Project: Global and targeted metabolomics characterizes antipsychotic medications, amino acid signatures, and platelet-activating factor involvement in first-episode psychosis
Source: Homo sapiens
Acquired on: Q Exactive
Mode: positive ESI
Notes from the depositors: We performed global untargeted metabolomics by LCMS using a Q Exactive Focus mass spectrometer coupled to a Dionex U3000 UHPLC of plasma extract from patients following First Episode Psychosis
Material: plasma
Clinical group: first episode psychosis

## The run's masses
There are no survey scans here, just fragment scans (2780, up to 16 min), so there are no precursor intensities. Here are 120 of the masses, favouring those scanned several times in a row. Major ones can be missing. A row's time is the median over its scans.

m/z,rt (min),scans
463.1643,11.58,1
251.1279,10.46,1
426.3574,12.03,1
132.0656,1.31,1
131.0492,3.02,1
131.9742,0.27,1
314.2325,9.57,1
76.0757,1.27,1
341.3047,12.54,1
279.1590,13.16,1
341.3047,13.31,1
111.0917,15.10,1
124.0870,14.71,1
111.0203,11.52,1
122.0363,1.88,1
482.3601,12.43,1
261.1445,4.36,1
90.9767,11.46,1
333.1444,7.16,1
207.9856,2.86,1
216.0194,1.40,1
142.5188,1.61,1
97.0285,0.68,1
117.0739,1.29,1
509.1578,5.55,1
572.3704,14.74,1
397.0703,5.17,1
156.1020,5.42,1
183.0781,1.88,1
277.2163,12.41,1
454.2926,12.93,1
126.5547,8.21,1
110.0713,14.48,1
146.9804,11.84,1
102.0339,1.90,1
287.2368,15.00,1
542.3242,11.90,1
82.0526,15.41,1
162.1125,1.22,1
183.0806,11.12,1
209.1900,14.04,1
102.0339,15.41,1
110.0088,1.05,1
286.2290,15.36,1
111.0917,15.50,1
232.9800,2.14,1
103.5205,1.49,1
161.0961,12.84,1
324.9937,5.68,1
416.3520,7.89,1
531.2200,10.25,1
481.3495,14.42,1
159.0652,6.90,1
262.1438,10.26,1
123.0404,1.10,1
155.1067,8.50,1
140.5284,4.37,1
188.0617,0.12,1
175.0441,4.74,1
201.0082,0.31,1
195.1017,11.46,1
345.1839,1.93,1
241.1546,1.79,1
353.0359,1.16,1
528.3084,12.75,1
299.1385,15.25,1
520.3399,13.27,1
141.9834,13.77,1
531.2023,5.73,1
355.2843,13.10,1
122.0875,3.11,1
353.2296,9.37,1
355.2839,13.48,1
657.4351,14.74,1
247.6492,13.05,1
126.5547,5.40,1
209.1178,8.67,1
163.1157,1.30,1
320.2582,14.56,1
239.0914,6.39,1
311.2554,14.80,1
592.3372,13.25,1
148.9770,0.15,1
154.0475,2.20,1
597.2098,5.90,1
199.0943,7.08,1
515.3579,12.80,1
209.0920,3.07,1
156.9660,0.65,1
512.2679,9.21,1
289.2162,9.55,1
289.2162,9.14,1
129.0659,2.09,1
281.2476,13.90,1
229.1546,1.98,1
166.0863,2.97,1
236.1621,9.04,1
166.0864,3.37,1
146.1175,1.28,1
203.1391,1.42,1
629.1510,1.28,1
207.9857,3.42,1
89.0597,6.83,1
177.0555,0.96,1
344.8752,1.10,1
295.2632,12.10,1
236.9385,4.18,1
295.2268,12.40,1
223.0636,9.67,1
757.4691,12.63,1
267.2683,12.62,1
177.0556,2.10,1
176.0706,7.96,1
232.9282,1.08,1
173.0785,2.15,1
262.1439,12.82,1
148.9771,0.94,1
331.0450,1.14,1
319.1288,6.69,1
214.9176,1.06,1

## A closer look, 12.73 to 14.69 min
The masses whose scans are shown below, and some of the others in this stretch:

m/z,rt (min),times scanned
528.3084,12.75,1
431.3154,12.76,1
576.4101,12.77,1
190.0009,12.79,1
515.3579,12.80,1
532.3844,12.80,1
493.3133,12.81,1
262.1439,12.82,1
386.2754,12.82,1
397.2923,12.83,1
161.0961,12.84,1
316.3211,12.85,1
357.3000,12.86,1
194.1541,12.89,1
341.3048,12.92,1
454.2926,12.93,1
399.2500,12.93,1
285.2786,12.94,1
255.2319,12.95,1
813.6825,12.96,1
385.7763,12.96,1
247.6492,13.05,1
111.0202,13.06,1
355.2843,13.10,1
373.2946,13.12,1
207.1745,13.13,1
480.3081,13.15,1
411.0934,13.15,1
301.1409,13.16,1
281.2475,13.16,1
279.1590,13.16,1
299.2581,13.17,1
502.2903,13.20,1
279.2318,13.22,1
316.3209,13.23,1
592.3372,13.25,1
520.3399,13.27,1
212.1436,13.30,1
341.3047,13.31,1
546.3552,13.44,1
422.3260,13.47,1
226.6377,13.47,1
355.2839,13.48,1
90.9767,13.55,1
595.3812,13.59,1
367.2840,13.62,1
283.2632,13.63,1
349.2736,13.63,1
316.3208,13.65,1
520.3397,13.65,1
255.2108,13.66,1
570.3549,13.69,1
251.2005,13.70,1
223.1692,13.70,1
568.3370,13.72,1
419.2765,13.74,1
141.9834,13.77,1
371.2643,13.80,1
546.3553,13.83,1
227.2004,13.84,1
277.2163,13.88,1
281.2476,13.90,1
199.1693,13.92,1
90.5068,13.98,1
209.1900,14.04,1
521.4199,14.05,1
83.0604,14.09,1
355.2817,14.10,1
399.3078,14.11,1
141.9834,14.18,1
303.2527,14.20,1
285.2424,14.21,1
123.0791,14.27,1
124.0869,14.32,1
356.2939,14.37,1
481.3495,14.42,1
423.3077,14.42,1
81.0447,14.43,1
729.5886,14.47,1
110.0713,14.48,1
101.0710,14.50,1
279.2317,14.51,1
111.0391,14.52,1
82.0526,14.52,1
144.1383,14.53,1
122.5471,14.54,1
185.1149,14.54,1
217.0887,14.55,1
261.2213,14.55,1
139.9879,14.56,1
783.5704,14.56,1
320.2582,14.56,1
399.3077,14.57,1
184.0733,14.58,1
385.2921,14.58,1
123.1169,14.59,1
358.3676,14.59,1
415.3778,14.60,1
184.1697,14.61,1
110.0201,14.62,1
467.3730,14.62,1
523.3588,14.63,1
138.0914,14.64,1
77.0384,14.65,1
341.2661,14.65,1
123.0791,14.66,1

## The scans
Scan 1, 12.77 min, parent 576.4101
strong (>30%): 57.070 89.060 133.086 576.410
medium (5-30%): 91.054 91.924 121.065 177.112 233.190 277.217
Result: Likely formula C30H54O9 ([M+NH4]+, ion C30H58NO9+).
Structure candidates for C30H54O9 [M+NH4]+, most likely first:
Anapoe-X-114, CC(C)(C)CC(C)(C)c1ccc(OCCOCCOCCOCCOCCOCCOCCOCCO)cc1 0.53
CCCCCCCCc1ccc(OCCOCCOCCOCCOCCOCCOCCOCCO)cc1 0.11
none of these 0.36

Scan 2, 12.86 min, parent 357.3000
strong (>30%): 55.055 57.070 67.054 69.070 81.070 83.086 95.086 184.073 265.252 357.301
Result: MG 18:1, C21H40O4, [M+H]+ (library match). Double-bond position and branching are not determined.

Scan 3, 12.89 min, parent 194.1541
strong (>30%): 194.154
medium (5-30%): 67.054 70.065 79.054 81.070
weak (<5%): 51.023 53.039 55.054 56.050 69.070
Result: Likely formula C12H19NO ([M+H]+, ion C12H20NO+).
Structure candidates for C12H19NO [M+H]+, most likely first:
1-azatricyclo[7.3.1.05,13]tridecan-2-one, O=C1CCC2CCCC3CCCN1C32 0.15
4-methyl-9-azatricyclo[7.3.0.03,5]dodecan-8-one, CC1C2CCC(=O)N3CCCC3CC12 0.06
C=CCC1CCCC(=O)N2CCCC12 0.05
none of these 0.74

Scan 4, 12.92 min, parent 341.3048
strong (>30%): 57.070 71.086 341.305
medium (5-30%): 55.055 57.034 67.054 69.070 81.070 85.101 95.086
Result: Composition C21H41O3+; not identified further.

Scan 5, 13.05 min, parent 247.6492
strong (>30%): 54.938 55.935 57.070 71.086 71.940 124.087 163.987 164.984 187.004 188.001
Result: Formula: undetermined. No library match.

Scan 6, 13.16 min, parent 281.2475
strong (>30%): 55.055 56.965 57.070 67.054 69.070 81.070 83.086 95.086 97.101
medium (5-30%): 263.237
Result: [M+H]+ of C18H32O2. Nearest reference: FA 18:2; the fit is partial.

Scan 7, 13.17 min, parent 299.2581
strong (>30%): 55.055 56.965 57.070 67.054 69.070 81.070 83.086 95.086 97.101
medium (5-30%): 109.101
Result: Precursor ion composition C18H35O3+; no structure assigned.

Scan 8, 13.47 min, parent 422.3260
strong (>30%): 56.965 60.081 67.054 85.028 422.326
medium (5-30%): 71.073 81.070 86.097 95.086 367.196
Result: Composition C25H44NO4+; not identified further. Likely class: Fatty Acyls.

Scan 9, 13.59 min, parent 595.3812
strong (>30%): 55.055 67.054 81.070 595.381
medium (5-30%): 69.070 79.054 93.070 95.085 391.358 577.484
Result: Small ions: 93.070 C7H9+, 81.070 C6H9+, 79.054 C6H7+, 67.054 C5H7+, 55.055 C4H7+. Tentative formulas, best first: C37H55O4S+, score 0.66; C31H56NaO9+, score 0.25. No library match.

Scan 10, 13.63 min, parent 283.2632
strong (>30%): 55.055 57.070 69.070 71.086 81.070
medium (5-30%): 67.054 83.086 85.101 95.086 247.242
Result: Composition C18H35O2+; not identified further.
Structure candidates for C18H36O3 [M+H-H2O]+, most likely first:
2-Hydroxyethyl palmitate, CCCCCCCCCCCCCCCC(=O)OCCO 0.22
none of these 0.78

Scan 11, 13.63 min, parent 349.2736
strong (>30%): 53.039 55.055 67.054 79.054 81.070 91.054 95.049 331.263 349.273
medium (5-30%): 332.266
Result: Composition C22H37O3+; not identified further.

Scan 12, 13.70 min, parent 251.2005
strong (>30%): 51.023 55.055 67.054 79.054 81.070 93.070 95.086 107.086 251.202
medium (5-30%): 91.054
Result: Composition C16H27O2+; not identified further.

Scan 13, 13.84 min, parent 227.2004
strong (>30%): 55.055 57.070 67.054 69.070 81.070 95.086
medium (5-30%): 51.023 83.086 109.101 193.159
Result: Likely formula C14H26O2 ([M+H]+, ion C14H27O2+).

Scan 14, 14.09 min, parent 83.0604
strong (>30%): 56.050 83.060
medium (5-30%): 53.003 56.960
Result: Likely formula C4H6N2 ([M+H]+, ion C4H7N2+).
Structure candidates for C4H6N2 [M+H]+, most likely first:
Fomepizole, Cc1cn[nH]c1 0.42
1-Methylimidazole, Cn1ccnc1 0.09
4-methylimidazole, Cc1cnc[nH]1 0.04
none of these 0.45

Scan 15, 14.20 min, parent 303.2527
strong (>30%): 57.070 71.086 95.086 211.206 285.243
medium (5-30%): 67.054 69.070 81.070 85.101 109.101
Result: [M+H]+ of MG 14:0, C17H34O4; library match, given at the level the spectrum supports.

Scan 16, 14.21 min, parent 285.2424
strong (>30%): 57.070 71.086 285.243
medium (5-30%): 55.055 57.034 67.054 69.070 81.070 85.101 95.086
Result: Comes out with scan 15, and together they fit one molecule, C17H34O4, as [M+H]+ there and [M+H-H2O]+ here. So this ion is probably C17H33O3+.

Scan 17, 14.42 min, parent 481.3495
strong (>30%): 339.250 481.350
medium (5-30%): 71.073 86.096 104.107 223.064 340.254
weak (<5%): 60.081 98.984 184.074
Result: Small ions: 104.107 C5H14NO+, 86.096 C5H12N+, 60.081 C3H10N+. Often a marker: 104.107 (choline); isomers are possible. Formula: undetermined. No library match.

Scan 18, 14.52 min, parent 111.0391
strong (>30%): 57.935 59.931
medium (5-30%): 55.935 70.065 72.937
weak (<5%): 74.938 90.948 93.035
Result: Reads as inorganic or metal-containing ion.

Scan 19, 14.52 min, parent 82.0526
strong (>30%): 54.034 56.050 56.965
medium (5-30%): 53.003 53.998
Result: Small ions: 54.034 C3H4N+. Formula: undetermined. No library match.

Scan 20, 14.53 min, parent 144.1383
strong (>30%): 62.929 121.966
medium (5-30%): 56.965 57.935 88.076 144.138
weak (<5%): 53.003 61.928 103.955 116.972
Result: Best ion formula, uncertain: C8H18NO+. The call may need more than this one scan. Much of the strong signal is not assigned to this ion.

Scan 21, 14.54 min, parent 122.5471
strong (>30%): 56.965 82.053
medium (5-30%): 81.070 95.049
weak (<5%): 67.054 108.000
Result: Formula: undetermined. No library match.

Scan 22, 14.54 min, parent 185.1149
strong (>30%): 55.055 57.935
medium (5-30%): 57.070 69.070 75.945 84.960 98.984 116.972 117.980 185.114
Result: Small ions: 57.070 C4H9+. Formula: undetermined. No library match.

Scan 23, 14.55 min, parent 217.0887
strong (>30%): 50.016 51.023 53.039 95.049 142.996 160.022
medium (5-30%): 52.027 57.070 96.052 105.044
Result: Small ions: 95.049 C6H7O+, 57.070 C4H9+, 53.039 C4H5+, 51.023 C4H3+. Tentative formulas, best first: C10H17O3S+, score 0.12. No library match.

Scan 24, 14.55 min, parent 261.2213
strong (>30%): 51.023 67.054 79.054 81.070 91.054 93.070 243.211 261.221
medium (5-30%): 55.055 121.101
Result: Composition C18H29O+; not identified further.

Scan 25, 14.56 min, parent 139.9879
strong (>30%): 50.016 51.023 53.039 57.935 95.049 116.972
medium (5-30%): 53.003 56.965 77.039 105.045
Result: Formula: undetermined. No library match.

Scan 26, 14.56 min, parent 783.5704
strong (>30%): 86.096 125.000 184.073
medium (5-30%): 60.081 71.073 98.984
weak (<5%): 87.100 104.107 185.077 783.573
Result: Best ion formula, uncertain: C42H82NNaO8P+. What was isolated is the M+1 isotope of that ion.

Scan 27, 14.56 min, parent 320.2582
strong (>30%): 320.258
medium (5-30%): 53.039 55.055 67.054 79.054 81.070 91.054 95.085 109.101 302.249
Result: Composition C20H34NO2+; not identified further.

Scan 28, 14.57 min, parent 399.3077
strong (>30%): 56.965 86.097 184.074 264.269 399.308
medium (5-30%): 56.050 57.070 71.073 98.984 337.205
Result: Small ions: 86.097 C5H12N+, 57.070 C4H9+, 56.050 C3H6N+. Formula: undetermined. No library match.

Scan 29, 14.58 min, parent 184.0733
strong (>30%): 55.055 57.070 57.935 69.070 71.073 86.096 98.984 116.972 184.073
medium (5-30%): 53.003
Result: Mass differences fit H3PO4 to 86.096. Composition C5H15NO4P+; not identified further. This scan alone may not settle the call.
Structure candidates, most likely first:
Phosphocholine, C[N+](C)(C)CCOP(=O)([O-])O as [M]+ 0.09
trimethyl(1-phosphonooxyethyl)azanium, CC(OP(=O)(O)O)[N+](C)(C)C as [M]+ 0.04
none of these 0.87

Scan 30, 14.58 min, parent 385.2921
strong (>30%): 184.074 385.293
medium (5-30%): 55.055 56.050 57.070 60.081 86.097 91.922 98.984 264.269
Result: Small ions: 86.097 C5H12N+, 60.081 C3H10N+, 57.070 C4H9+, 56.050 C3H6N+, 55.055 C4H7+. Formula: undetermined. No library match.

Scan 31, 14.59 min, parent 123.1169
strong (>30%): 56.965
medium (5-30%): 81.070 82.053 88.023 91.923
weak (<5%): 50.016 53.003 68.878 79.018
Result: Best ion formula, uncertain: C9H15+. The call may need more than this one scan. Much of the strong signal is not assigned to this ion.

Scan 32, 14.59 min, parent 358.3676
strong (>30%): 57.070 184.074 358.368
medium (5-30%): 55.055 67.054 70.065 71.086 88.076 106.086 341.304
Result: Small ions: 106.086 C4H12NO2+, 88.076 C4H10NO+, 71.086 C5H11+, 67.054 C5H7+, 57.070 C4H9+. Formula: undetermined. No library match.

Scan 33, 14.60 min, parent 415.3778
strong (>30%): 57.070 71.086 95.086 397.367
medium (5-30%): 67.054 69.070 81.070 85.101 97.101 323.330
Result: Mass differences fit H2O to 397.367. Probably MG 22:0, C25H50O4, as [M+H]+.

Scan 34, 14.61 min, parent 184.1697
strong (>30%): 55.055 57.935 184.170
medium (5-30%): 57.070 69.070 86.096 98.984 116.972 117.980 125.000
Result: Best ion formula, uncertain: C11H22NO+.

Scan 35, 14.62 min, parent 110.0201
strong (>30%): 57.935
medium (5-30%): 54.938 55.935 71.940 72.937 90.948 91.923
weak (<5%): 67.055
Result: Reads as inorganic or metal-containing ion.

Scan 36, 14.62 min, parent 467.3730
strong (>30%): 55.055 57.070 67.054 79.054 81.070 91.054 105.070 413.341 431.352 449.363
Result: Best ion formula, uncertain: C28H51O5+.

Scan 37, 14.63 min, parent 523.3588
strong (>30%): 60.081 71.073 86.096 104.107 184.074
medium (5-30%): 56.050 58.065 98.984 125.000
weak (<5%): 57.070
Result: Composition C26H53NO7P+; not identified further. What was isolated is the M+1 isotope of that ion.

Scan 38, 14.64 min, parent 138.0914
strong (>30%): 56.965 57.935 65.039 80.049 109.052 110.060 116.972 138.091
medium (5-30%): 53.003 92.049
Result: Mass differences fit C2H4 to 110.060, C2H6O to 92.049. [M+H]+ of C8H11NO; best candidate, uncertain: p-phenetidine, CCOc1ccc(N)cc1.
Structure candidates for C8H11NO [M+H]+, most likely first:
p-phenetidine, CCOc1ccc(N)cc1 0.62
o-phenetidine, CCOc1ccccc1N 0.05
none of these 0.33

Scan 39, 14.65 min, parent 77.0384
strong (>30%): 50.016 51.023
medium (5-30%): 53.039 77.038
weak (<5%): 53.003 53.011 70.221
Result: Best ion formula, uncertain: C6H5+.
Structure candidates for C6H6O [M+H-H2O]+, most likely first:
Phenol, Oc1ccccc1 0.39
none of these 0.61

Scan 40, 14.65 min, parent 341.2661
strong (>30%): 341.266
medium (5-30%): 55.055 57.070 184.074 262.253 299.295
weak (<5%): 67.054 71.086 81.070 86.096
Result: Small ions: 86.096 C5H12N+, 81.070 C6H9+, 71.086 C5H11+, 57.070 C4H9+, 55.055 C4H7+. Formula: undetermined. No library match.

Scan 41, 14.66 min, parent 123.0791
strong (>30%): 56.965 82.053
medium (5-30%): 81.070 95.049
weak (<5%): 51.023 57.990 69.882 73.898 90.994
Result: Small ions: 95.049 C6H7O+, 81.070 C6H9+. Formula: undetermined. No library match.

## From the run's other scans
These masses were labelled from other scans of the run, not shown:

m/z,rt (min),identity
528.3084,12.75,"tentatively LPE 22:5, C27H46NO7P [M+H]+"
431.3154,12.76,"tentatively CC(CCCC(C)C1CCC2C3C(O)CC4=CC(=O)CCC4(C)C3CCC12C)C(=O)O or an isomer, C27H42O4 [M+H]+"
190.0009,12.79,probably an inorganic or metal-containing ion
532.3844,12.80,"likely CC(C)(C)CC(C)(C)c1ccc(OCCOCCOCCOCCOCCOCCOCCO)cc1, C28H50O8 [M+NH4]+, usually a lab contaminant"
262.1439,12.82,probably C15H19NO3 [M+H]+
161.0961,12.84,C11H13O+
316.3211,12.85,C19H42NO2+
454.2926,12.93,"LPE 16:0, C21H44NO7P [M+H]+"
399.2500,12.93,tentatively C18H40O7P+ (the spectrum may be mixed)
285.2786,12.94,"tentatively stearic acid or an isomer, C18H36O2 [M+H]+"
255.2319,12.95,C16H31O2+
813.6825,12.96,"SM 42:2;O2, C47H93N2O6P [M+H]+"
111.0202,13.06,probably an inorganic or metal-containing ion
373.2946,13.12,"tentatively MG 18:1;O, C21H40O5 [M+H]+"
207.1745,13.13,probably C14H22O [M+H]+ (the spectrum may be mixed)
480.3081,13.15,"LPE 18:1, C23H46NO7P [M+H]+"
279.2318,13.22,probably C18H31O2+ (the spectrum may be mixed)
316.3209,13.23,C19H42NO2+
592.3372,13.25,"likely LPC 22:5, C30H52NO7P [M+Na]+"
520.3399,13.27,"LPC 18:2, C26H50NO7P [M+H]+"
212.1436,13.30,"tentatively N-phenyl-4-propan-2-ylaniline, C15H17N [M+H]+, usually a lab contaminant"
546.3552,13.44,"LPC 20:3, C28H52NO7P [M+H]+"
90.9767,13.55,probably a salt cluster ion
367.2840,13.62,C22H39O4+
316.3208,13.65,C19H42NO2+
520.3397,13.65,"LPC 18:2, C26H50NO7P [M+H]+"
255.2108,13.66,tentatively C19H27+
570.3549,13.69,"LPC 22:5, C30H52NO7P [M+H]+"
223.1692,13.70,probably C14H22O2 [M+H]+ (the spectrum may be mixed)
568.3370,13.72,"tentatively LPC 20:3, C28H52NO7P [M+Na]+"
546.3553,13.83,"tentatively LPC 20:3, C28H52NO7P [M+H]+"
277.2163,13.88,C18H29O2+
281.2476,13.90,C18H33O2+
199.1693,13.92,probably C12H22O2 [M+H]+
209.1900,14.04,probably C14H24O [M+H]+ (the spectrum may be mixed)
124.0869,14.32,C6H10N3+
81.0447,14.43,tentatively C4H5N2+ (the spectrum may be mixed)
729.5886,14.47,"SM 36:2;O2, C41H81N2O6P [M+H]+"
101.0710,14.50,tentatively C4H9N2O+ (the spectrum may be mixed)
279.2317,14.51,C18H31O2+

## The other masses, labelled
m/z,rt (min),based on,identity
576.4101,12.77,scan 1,probably C30H54O9 [M+NH4]+
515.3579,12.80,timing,"probably [M+H]+ of the molecule that gives 532.3844 (C28H50O8), usually a lab contaminant"
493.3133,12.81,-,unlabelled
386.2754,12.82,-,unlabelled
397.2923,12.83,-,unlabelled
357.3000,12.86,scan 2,"putatively MG 18:1, C21H40O4 [M+H]+"
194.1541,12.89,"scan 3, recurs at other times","probably C12H19NO [M+H]+ (perhaps background, or a peak's tail)"
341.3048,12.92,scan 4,C21H41O3+
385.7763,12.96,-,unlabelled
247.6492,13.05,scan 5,unlabelled
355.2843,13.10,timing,probably [M+H-H2O]+ of the molecule that gives 373.2946 (tentatively MG 18:1;O)
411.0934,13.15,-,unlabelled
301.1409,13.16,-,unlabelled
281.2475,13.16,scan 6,"tentatively FA 18:2 or an isomer, C18H32O2 [M+H]+"
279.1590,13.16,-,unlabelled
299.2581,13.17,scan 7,C18H35O3+
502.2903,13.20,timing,probably [M+Na]+ of the molecule that gives 480.3081 (LPE 18:1)
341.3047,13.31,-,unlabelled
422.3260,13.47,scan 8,C25H44NO4+
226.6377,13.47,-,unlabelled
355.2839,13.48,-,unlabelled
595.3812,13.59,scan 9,unlabelled
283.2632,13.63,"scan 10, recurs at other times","C18H35O2+ (perhaps background, or a peak's tail)"
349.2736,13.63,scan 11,C22H37O3+
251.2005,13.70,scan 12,C16H27O2+
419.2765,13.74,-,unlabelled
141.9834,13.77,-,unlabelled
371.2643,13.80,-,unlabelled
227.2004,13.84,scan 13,probably C14H26O2 [M+H]+
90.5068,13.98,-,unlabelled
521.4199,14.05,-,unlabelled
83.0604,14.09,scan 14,probably C4H6N2 [M+H]+
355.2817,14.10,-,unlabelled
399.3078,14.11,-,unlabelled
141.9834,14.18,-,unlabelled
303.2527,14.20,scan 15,"putatively MG 14:0, C17H34O4 [M+H]+"
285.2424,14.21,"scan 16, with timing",probably [M+H-H2O]+ of the molecule that gives 303.2527 (putatively MG 14:0)
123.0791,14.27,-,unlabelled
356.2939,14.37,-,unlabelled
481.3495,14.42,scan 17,unlabelled
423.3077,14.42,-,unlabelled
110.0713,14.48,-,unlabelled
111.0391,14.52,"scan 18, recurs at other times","probably an inorganic or metal-containing ion (perhaps background, or a peak's tail)"
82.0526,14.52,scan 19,unlabelled
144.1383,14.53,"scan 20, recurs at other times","tentatively C8H18NO+ (the spectrum may be mixed) (perhaps background, or a peak's tail)"
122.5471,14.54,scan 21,unlabelled
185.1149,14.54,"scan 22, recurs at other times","unlabelled (perhaps background, or a peak's tail)"
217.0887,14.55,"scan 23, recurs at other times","unlabelled (perhaps background, or a peak's tail)"
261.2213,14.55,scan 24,C18H29O+
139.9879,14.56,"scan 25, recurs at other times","unlabelled (perhaps background, or a peak's tail)"
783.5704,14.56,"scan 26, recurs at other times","perhaps an isotope peak of C42H82NNaO8P+ (perhaps background, or a peak's tail)"
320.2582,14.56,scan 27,C20H34NO2+
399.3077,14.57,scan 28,unlabelled
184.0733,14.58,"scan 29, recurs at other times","probably C5H15NO4P+ (perhaps background, or a peak's tail)"
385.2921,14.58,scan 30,unlabelled
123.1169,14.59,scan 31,tentatively C9H15+ (the spectrum may be mixed)
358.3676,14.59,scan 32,unlabelled
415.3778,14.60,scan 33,"likely MG 22:0, C25H50O4 [M+H]+"
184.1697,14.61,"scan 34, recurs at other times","tentatively C11H22NO+ (perhaps background, or a peak's tail)"
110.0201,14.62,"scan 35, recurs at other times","probably an inorganic or metal-containing ion (perhaps background, or a peak's tail)"
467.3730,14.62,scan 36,tentatively C28H51O5+
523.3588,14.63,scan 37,perhaps an isotope peak of C26H53NO7P+
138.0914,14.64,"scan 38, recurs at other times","tentatively p-phenetidine, C8H11NO [M+H]+ (perhaps background, or a peak's tail)"
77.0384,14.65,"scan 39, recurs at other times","tentatively C6H5+ (perhaps background, or a peak's tail)"
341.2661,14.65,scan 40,unlabelled
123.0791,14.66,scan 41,unlabelled

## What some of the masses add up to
- At 12.80 min, 2 masses probably come from one molecule, likely CC(C)(C)CC(C)(C)c1ccc(OCCOCCOCCOCCOCCOCCOCCO)cc1 (C28H50O8), usually a lab contaminant: 532.3844 [M+NH4]+ and 515.3579 [M+H]+.
- At 13.12 min, 2 masses probably come from one molecule, tentatively MG 18:1;O (C21H40O5): 373.2946 [M+H]+ and 355.2843 [M+H-H2O]+.
- At 13.15 min, 2 masses probably come from one molecule, LPE 18:1 (C23H46NO7P): 480.3081 [M+H]+ and 502.2903 [M+Na]+.
- At 14.20 min, 2 masses probably come from one molecule, putatively MG 14:0 (C17H34O4): 303.2527 [M+H]+ and 285.2424 [M+H-H2O]+.